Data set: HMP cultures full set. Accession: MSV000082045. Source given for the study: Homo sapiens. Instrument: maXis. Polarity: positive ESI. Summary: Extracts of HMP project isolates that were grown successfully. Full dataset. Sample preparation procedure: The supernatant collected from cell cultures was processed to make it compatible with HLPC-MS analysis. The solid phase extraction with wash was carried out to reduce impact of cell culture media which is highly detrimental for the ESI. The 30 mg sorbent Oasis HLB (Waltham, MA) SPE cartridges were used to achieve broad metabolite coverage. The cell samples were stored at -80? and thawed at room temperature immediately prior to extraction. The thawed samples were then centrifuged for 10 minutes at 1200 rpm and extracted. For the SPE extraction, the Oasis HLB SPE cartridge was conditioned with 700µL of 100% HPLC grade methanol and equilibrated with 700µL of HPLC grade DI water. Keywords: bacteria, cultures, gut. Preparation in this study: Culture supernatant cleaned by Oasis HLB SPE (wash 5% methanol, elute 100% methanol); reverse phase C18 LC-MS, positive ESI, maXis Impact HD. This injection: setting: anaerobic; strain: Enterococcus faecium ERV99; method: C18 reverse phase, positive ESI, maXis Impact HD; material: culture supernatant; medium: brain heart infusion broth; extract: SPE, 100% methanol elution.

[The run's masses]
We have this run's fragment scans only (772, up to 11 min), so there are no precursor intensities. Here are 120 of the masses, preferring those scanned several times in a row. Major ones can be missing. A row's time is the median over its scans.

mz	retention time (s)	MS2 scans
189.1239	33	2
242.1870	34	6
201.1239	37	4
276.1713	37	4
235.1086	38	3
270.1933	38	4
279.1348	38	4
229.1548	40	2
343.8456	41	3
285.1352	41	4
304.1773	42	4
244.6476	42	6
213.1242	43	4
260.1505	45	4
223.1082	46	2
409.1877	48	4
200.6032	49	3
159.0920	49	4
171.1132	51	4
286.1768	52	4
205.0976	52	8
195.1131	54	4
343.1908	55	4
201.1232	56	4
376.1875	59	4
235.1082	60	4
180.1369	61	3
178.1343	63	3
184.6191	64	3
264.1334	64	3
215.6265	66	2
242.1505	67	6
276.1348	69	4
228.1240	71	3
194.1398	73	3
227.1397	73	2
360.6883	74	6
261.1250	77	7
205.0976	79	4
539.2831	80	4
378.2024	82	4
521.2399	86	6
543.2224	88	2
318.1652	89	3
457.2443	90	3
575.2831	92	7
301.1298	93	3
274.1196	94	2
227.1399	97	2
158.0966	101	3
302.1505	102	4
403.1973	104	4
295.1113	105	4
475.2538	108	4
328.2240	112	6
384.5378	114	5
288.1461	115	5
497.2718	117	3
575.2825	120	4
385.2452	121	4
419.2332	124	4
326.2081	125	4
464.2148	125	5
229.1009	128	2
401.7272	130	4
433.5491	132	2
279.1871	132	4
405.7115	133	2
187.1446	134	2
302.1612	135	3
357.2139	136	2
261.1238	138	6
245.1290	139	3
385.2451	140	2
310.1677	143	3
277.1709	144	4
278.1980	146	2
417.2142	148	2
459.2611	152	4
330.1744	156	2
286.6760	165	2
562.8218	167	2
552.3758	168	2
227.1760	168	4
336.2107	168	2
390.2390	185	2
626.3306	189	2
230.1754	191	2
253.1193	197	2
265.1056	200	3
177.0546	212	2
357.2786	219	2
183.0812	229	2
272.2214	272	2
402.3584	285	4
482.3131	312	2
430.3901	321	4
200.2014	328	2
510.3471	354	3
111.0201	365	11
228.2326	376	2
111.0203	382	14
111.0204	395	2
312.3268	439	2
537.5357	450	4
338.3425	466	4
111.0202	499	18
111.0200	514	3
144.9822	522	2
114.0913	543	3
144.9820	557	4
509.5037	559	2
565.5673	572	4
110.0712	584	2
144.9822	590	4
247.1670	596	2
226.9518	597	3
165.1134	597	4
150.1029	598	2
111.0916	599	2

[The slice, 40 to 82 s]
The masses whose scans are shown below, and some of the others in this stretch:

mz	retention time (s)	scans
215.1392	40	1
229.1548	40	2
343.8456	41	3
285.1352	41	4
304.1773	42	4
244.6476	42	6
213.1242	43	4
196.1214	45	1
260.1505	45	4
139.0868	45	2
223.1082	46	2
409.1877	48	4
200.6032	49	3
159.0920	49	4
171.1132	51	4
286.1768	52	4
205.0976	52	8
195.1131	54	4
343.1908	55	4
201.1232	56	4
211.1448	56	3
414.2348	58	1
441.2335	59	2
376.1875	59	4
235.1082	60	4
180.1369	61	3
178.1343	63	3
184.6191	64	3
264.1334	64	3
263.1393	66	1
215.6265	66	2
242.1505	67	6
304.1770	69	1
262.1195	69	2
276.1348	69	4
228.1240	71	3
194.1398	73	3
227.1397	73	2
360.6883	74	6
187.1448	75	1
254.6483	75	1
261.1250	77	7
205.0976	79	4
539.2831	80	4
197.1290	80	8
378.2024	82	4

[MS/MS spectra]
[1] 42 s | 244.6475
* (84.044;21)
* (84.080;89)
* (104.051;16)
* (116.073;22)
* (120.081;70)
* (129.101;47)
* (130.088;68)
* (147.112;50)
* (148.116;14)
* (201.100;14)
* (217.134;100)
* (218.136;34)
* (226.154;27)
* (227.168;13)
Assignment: Formula: undetermined. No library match.

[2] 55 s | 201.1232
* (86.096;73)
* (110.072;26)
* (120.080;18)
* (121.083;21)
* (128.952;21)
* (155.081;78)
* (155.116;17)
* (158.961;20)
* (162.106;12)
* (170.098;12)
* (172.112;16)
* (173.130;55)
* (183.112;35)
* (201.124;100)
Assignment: Likely formula C9H16N2O3 ([M+H]+, ion C9H17N2O3+).
Candidates for C9H16N2O3 [M+H]+, with the chance of each:
- CC(C)CC1N=C(O)C(CO)N=C1O (18%)
- Cyclo-(Ile-Ser), CCC(C)C1NC(=O)C(CO)NC1=O (5%)
- other (77%)
Assigned peaks:
- 201.124 = C9H17N2O3+ (precursor)
- 183.112 = C9H15N2O2+ (H2O lost)
- 155.116 = C8H15N2O+ (CH2O2 lost)
- 155.081 = C7H11N2O2+ (C2H6O lost)
- 86.096 = C5H12N+

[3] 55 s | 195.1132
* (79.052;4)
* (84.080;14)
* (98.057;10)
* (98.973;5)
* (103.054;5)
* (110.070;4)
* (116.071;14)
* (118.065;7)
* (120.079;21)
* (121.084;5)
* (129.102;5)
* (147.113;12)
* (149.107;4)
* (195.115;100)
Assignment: Neutral losses: CH2O2 to 149.107. Low-mass fragments fit 149.107 C9H13N2+, 118.065 C8H8N+, 116.071 C5H10NO2+, 103.054 C8H7+, 84.080 C5H10N+. Possible markers: 84.080 (lysine or pipecolate immonium). Formula: undetermined. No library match.

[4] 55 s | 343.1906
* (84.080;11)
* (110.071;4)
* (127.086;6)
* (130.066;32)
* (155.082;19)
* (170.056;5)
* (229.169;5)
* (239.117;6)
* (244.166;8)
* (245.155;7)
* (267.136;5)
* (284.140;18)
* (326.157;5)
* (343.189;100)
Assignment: Best ion formula, uncertain: C17H23N6O2+. This scan alone may not settle the call.
Candidates for C17H22N6O2 [M+H]+, with the chance of each:
- NC(N)=NCCCC1NC(=O)C(Cc2c[nH]c3ccccc23)NC1=O (33%)
- other (67%)
Assigned peaks:
- 343.189 = C17H23N6O2+ (precursor)
- 284.140 = C16H18N3O2+ (CH5N3 lost)
- 267.136 = C14H15N6+ (C3H8O2 lost)
- 244.166 = C14H20N4+•
- 239.117 = C15H15N2O+
- 229.169 = C15H21N2+
- 130.066 = C9H8N+
- 127.086 = C6H11N2O+
- 110.071 = C5H8N3+
- 84.080 = C5H10N+

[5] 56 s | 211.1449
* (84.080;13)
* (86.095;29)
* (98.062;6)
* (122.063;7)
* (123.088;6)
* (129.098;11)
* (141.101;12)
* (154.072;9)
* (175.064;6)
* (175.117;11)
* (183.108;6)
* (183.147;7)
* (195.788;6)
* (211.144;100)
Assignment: Best ion formula, uncertain: C11H19N2O2+. May be an in-source fragment.

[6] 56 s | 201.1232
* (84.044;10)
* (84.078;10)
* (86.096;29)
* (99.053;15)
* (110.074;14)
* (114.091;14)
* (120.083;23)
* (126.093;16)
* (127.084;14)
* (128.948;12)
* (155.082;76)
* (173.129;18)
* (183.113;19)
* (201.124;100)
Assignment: Ion formula C9H17N2O3+; adduct and structure open. This scan alone may not settle the call.

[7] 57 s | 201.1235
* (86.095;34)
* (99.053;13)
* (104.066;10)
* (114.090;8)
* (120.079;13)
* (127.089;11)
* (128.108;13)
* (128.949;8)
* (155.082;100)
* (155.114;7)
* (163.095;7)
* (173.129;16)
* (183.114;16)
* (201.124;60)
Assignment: Best ion formula, uncertain: C9H17N2O3+. This scan alone may not settle the call.

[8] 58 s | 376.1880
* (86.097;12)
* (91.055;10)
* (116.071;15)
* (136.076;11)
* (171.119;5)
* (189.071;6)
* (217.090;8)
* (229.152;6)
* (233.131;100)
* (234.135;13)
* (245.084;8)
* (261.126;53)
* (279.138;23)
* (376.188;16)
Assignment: [M+H]+ of C19H25N3O5; probably Pro-Tyr-Pro, O=C(NC(Cc1ccc(O)cc1)C(=O)N1CCCC1C(=O)O)C1CCCN1 or a near isomer.
Assigned peaks:
- 376.188 = C19H26N3O5+ (precursor)
- 261.126 = C17H15N3+•
- 233.131 = C18H17+
- 229.152 = C11H21N2O3+
- 136.076 = C8H10NO+
- 116.071 = C5H10NO2+
- 91.055 = C7H7+
- 86.097 = C5H12N+

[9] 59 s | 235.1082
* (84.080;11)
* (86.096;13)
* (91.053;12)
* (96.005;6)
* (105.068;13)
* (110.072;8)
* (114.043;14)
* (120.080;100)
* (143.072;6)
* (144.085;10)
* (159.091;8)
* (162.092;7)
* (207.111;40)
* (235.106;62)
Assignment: Likely formula C12H14N2O3 ([M+H]+, ion C12H15N2O3+).
Assigned peaks:
- 235.106 = C12H15N2O3+ (precursor)
- 207.111 = C11H15N2O2+ (CO lost)
- 162.092 = C10H12NO+ (C2H3NO2 lost)
- 159.091 = C10H11N2+ (C2H4O3 lost)
- 91.053 = C7H7+
- 84.080 = C5H10N+

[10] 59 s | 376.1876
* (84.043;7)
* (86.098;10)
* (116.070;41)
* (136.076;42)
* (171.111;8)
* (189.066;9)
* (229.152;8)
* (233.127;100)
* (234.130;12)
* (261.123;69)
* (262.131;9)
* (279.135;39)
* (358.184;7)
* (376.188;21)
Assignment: [M+H]+ of C19H25N3O5; probably Pro-Tyr-Pro, O=C(NC(Cc1ccc(O)cc1)C(=O)N1CCCC1C(=O)O)C1CCCN1 or a near isomer.
Assigned peaks:
- 376.188 = C19H26N3O5+ (precursor)
- 279.135 = C14H19N2O4+ (C5H7NO lost)
- 261.123 = C14H17N2O3+
- 233.127 = C13H17N2O2+
- 229.152 = C11H21N2O3+
- 189.066 = C10H9N2O2+
- 171.111 = C8H15N2O2+
- 136.076 = C8H10NO+
- 116.070 = C5H10NO2+

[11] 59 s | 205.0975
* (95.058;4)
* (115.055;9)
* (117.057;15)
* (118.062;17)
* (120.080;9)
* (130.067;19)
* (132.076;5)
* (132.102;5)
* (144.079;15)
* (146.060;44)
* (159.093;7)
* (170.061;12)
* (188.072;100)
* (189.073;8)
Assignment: Ion formula C11H13N2O2+; adduct and structure open. This scan alone may not settle the call.

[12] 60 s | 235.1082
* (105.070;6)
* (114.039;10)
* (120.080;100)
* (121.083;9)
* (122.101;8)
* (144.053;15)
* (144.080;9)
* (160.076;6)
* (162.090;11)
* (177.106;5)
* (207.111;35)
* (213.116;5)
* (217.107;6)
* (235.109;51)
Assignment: [M+H]+ of C12H14N2O3; a weak lead is CYCLO(-PHE-SER), O=C1NC(Cc2ccccc2)C(=O)NC1CO or something close to it.
Assigned peaks:
- 235.109 = C12H15N2O3+ (precursor)
- 207.111 = C11H15N2O2+ (CO lost)
- 162.090 = C10H12NO+ (C2H3NO2 lost)
- 160.076 = C10H10NO+ (C2H5NO2 lost)
- 144.080 = C10H10N+ (C2H5NO3 lost)
- 105.070 = C8H9+

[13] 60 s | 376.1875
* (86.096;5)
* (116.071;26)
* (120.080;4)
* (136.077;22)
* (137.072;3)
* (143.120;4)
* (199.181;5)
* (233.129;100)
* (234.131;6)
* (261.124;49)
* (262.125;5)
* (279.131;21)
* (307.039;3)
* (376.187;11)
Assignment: [M+H]+ of C19H25N3O5; probably Pro-Tyr-Pro, O=C(NC(Cc1ccc(O)cc1)C(=O)N1CCCC1C(=O)O)C1CCCN1 or a near isomer.
Assigned peaks:
- 376.187 = C19H26N3O5+ (precursor)
- 279.131 = C14H19N2O4+ (C5H7NO lost)
- 261.124 = C14H17N2O3+
- 233.129 = C13H17N2O2+
- 116.071 = C5H10NO2+
- 86.096 = C5H12N+

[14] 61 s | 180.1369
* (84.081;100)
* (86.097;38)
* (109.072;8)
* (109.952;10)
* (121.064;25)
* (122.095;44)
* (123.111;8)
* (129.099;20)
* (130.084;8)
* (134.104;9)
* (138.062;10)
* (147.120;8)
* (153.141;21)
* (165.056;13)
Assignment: Best ion formula, uncertain: C11H18NO+. This scan alone may not settle the call.
Assigned peaks:
- 122.095 = C8H12N+ (C3H6O lost)
- 121.064 = C8H9O+ (C3H9N lost)
- 86.097 = C5H12N+ (C6H6O lost)
- 84.081 = C5H10N+ (C6H8O lost)

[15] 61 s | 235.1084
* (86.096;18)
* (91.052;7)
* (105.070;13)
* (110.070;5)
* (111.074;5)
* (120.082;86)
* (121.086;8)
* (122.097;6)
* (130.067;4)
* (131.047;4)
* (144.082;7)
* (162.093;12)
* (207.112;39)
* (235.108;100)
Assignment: [M+H]+ of C12H14N2O3; probably CYCLO(-PHE-SER), O=C1NC(Cc2ccccc2)C(=O)NC1CO or a near isomer. Likely class: Carboxylic acids and derivatives.
Assigned peaks:
- 235.108 = C12H15N2O3+ (precursor)
- 207.112 = C11H15N2O2+ (CO lost)
- 122.097 = C8H12N+
- 105.070 = C8H9+

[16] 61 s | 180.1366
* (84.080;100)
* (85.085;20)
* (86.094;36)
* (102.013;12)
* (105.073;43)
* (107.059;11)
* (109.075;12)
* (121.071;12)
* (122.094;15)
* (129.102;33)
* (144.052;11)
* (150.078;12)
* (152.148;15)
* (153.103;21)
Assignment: Low-mass fragments fit 109.075 C6H9N2+, 84.080 C5H10N+. Possible markers: 84.080 (lysine or pipecolate immonium). Formula: undetermined. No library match.

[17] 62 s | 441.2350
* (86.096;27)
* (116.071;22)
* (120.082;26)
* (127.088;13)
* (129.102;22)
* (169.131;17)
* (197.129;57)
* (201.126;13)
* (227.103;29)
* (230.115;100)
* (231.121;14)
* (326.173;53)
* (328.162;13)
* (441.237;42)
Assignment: Likely formula C20H32N4O7 ([M+H]+, ion C20H33N4O7+). This scan alone may not settle the call.
Assigned peaks:
- 441.237 = C20H33N4O7+ (precursor)
- 227.103 = C10H15N2O4+
- 201.126 = C14H17O+
- 197.129 = C10H17N2O2+
- 129.102 = C6H13N2O+
- 116.071 = C5H10NO2+
- 86.096 = C5H12N+

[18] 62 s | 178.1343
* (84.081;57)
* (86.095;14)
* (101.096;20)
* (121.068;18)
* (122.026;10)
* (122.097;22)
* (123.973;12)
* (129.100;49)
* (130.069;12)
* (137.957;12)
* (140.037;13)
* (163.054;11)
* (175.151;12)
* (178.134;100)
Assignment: Low-mass fragments fit 122.097 C8H12N+, 101.096 C6H13O+, 84.081 C5H10N+. Possible markers: 84.081 (lysine or pipecolate immonium). Formula: undetermined. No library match.

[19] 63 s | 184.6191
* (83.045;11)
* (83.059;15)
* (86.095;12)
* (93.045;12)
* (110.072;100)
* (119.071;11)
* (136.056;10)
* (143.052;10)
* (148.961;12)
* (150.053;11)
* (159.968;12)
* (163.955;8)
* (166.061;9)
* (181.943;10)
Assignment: Formula: undetermined. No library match.

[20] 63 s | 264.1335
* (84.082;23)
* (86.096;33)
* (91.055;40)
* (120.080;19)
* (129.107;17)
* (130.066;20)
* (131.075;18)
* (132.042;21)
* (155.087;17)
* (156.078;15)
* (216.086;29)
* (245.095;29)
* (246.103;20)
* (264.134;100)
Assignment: Low-mass fragments fit 91.055 C7H7+, 86.096 C5H12N+, 84.082 C5H10N+. Possible markers: 91.055 (benzyl or tropylium), 86.096 (leucine or isoleucine immonium), 84.082 (lysine or pipecolate immonium). Formula: undetermined. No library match.

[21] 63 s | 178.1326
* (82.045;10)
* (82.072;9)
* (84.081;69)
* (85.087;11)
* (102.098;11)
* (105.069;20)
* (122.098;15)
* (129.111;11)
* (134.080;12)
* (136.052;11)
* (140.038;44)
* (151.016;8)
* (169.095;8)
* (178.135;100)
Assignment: Low-mass fragments fit 105.069 C8H9+, 84.081 C5H10N+. Possible markers: 84.081 (lysine or pipecolate immonium). Formula: undetermined. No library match.

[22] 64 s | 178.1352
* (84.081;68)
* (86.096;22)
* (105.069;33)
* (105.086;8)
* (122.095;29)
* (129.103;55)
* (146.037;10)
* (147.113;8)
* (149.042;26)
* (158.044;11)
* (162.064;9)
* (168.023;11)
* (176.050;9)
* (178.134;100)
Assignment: Low-mass fragments fit 105.069 C8H9+, 86.096 C5H12N+, 84.081 C5H10N+. Possible markers: 86.096 (leucine or isoleucine immonium), 84.081 (lysine or pipecolate immonium). Formula: undetermined. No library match.

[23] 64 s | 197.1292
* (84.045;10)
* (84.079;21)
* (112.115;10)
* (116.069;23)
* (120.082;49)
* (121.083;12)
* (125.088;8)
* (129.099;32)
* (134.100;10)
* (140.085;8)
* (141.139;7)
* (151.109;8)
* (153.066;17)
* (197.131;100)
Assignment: Low-mass fragments fit 141.139 C8H17N2+, 84.045 C4H6NO+. Possible markers: 84.045 (glutamate or glutamine fragment). Formula: undetermined. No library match.

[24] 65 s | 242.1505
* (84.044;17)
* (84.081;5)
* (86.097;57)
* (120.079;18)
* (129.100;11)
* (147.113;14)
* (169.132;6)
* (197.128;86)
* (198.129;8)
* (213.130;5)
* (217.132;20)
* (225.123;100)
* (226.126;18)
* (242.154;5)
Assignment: [M+H]+ of C11H19N3O3; a weak lead is CC(C)CC1NC(=O)C(CCC(N)=O)NC1=O or something close to it.
Assigned peaks:
- 225.123 = C11H17N2O3+ (NH3 lost)
- 197.128 = C10H17N2O2+ (CH3NO lost)
- 169.132 = C9H17N2O+ (C2H3NO2 lost)
- 147.113 = C6H15N2O2+ (C5H5NO lost)
- 86.097 = C5H12N+
- 84.081 = C5H10N+
- 84.044 = C4H6NO+

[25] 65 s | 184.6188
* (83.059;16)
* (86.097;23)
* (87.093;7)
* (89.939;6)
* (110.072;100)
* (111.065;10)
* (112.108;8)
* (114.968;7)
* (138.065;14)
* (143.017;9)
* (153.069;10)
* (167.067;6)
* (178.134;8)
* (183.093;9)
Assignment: Formula: undetermined. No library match.

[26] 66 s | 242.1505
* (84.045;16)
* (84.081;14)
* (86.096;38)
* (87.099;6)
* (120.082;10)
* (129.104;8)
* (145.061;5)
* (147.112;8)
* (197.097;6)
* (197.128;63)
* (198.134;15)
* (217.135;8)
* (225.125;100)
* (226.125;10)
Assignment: Ion formula C11H20N3O3+; adduct and structure open. Likely class: Carboxylic acids and derivatives.
Assigned peaks:
- 197.128 = C10H17N2O2+ (CH3NO lost)
- 147.112 = C6H15N2O2+ (C5H5NO lost)
- 145.061 = C5H9N2O3+ (C6H11N lost)
- 86.096 = C5H12N+
- 84.081 = C5H10N+
- 84.045 = C4H6NO+

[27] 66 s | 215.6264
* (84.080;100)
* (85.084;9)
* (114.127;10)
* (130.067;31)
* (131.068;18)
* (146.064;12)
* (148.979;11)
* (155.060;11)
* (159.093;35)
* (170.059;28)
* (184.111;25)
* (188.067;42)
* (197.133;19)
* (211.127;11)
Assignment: Formula: undetermined. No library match.

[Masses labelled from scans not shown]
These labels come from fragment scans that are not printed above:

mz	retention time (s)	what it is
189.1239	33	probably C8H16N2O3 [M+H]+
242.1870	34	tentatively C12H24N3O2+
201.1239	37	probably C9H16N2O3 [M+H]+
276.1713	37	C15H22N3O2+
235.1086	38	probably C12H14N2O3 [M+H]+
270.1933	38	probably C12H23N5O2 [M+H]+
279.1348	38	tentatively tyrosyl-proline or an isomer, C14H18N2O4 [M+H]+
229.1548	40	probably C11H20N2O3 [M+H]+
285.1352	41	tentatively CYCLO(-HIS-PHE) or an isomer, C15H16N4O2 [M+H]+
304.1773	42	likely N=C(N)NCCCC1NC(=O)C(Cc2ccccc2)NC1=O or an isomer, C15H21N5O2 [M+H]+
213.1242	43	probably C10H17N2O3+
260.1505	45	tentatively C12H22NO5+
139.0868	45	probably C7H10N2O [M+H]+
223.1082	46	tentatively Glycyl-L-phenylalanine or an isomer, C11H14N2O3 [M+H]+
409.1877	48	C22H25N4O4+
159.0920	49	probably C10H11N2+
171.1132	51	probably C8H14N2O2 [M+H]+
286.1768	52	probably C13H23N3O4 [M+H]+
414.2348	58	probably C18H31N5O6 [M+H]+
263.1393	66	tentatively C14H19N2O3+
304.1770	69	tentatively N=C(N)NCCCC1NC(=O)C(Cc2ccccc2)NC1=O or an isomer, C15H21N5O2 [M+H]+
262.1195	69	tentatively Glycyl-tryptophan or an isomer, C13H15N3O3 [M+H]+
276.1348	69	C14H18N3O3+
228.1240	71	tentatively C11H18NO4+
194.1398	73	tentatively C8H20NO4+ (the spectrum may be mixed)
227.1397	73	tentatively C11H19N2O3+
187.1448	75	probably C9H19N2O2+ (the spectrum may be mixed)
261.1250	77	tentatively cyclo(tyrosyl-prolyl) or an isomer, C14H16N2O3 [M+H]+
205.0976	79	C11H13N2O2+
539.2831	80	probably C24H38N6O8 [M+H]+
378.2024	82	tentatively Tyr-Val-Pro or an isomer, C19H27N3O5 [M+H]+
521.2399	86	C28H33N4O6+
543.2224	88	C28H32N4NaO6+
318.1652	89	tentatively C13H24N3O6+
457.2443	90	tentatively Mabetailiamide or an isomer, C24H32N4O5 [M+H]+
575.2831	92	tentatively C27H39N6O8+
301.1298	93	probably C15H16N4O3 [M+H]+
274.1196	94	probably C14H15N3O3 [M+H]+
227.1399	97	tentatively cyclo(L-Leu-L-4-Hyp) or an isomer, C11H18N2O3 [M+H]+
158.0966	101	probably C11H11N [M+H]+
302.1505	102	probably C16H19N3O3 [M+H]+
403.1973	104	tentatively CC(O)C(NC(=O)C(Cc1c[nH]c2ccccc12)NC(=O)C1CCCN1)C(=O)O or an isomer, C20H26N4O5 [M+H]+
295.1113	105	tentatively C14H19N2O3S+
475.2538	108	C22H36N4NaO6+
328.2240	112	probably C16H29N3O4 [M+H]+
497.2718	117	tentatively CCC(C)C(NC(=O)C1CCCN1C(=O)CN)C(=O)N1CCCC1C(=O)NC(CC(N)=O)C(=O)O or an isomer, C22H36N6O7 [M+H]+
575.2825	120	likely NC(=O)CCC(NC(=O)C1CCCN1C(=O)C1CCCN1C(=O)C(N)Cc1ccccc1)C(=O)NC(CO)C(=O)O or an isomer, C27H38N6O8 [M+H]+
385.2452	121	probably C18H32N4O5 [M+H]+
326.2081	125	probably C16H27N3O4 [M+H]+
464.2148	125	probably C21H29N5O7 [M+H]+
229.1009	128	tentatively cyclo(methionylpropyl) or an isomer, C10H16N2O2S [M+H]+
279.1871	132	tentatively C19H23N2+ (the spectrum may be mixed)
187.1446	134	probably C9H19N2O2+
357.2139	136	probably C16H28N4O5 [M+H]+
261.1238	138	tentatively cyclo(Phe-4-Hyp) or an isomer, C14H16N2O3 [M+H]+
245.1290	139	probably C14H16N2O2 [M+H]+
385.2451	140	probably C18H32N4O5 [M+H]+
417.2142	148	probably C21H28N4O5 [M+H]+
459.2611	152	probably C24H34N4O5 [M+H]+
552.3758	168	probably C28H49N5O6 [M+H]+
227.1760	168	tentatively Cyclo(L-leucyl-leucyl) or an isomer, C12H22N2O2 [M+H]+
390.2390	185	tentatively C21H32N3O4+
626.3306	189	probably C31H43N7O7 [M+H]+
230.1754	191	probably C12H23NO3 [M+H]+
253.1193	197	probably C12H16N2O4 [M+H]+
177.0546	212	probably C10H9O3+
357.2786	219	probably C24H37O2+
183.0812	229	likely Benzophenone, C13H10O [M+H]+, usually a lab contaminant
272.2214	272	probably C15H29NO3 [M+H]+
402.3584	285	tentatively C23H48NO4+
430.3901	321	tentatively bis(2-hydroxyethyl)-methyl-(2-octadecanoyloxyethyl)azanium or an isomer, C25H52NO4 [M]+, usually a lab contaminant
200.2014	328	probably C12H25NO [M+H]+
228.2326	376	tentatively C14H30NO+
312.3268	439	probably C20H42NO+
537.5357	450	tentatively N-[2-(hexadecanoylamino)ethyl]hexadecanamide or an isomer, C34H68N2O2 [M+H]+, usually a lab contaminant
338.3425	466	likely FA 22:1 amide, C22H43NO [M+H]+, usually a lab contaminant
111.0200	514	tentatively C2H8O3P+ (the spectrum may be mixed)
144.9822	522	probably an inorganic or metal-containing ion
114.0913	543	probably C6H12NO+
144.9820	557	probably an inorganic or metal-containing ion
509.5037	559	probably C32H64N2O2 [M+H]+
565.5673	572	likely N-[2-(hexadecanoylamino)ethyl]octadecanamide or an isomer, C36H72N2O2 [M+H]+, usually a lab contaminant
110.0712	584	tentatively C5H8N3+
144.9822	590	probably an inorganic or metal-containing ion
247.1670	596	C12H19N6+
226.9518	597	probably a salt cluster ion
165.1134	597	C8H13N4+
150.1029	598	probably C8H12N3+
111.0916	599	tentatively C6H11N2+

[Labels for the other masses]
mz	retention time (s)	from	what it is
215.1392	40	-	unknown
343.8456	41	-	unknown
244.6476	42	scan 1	unknown
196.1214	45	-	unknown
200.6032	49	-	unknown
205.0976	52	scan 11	probably C11H13N2O2+
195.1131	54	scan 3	unknown
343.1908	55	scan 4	tentatively C17H23N6O2+
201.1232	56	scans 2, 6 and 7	probably C9H16N2O3 [M+H]+
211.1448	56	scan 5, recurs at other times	tentatively C11H19N2O2+ (perhaps background, or a peak's tail)
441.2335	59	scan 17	probably C20H32N4O7 [M+H]+
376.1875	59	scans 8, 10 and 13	likely Pro-Tyr-Pro or an isomer, C19H25N3O5 [M+H]+
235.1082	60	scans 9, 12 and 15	likely CYCLO(-PHE-SER) or an isomer, C12H14N2O3 [M+H]+
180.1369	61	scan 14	tentatively C11H18NO+
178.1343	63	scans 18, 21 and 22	unknown
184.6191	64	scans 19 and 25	unknown
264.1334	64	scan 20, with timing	probably [M+Na]+ of the molecule that gives 242.1505 (tentatively CC(C)CC1NC(=O)C(CCC(N)=O)NC1=O or an isomer)
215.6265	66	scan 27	unknown
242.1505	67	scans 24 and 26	tentatively CC(C)CC1NC(=O)C(CCC(N)=O)NC1=O or an isomer, C11H19N3O3 [M+H]+
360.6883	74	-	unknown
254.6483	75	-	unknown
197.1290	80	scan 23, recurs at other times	unknown (perhaps background, or a peak's tail)
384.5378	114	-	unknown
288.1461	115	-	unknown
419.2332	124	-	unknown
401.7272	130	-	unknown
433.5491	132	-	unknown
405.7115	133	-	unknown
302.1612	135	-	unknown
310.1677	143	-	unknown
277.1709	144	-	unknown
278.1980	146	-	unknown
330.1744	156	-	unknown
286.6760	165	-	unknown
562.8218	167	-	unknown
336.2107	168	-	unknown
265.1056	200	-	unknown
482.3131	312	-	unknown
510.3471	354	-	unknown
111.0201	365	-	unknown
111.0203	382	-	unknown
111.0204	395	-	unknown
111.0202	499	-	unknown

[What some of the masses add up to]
- At 67 s, 2 masses probably come from one molecule, tentatively CC(C)CC1NC(=O)C(CCC(N)=O)NC1=O or an isomer (C11H19N3O3): 242.1505 [M+H]+ and 264.1334 [M+Na]+.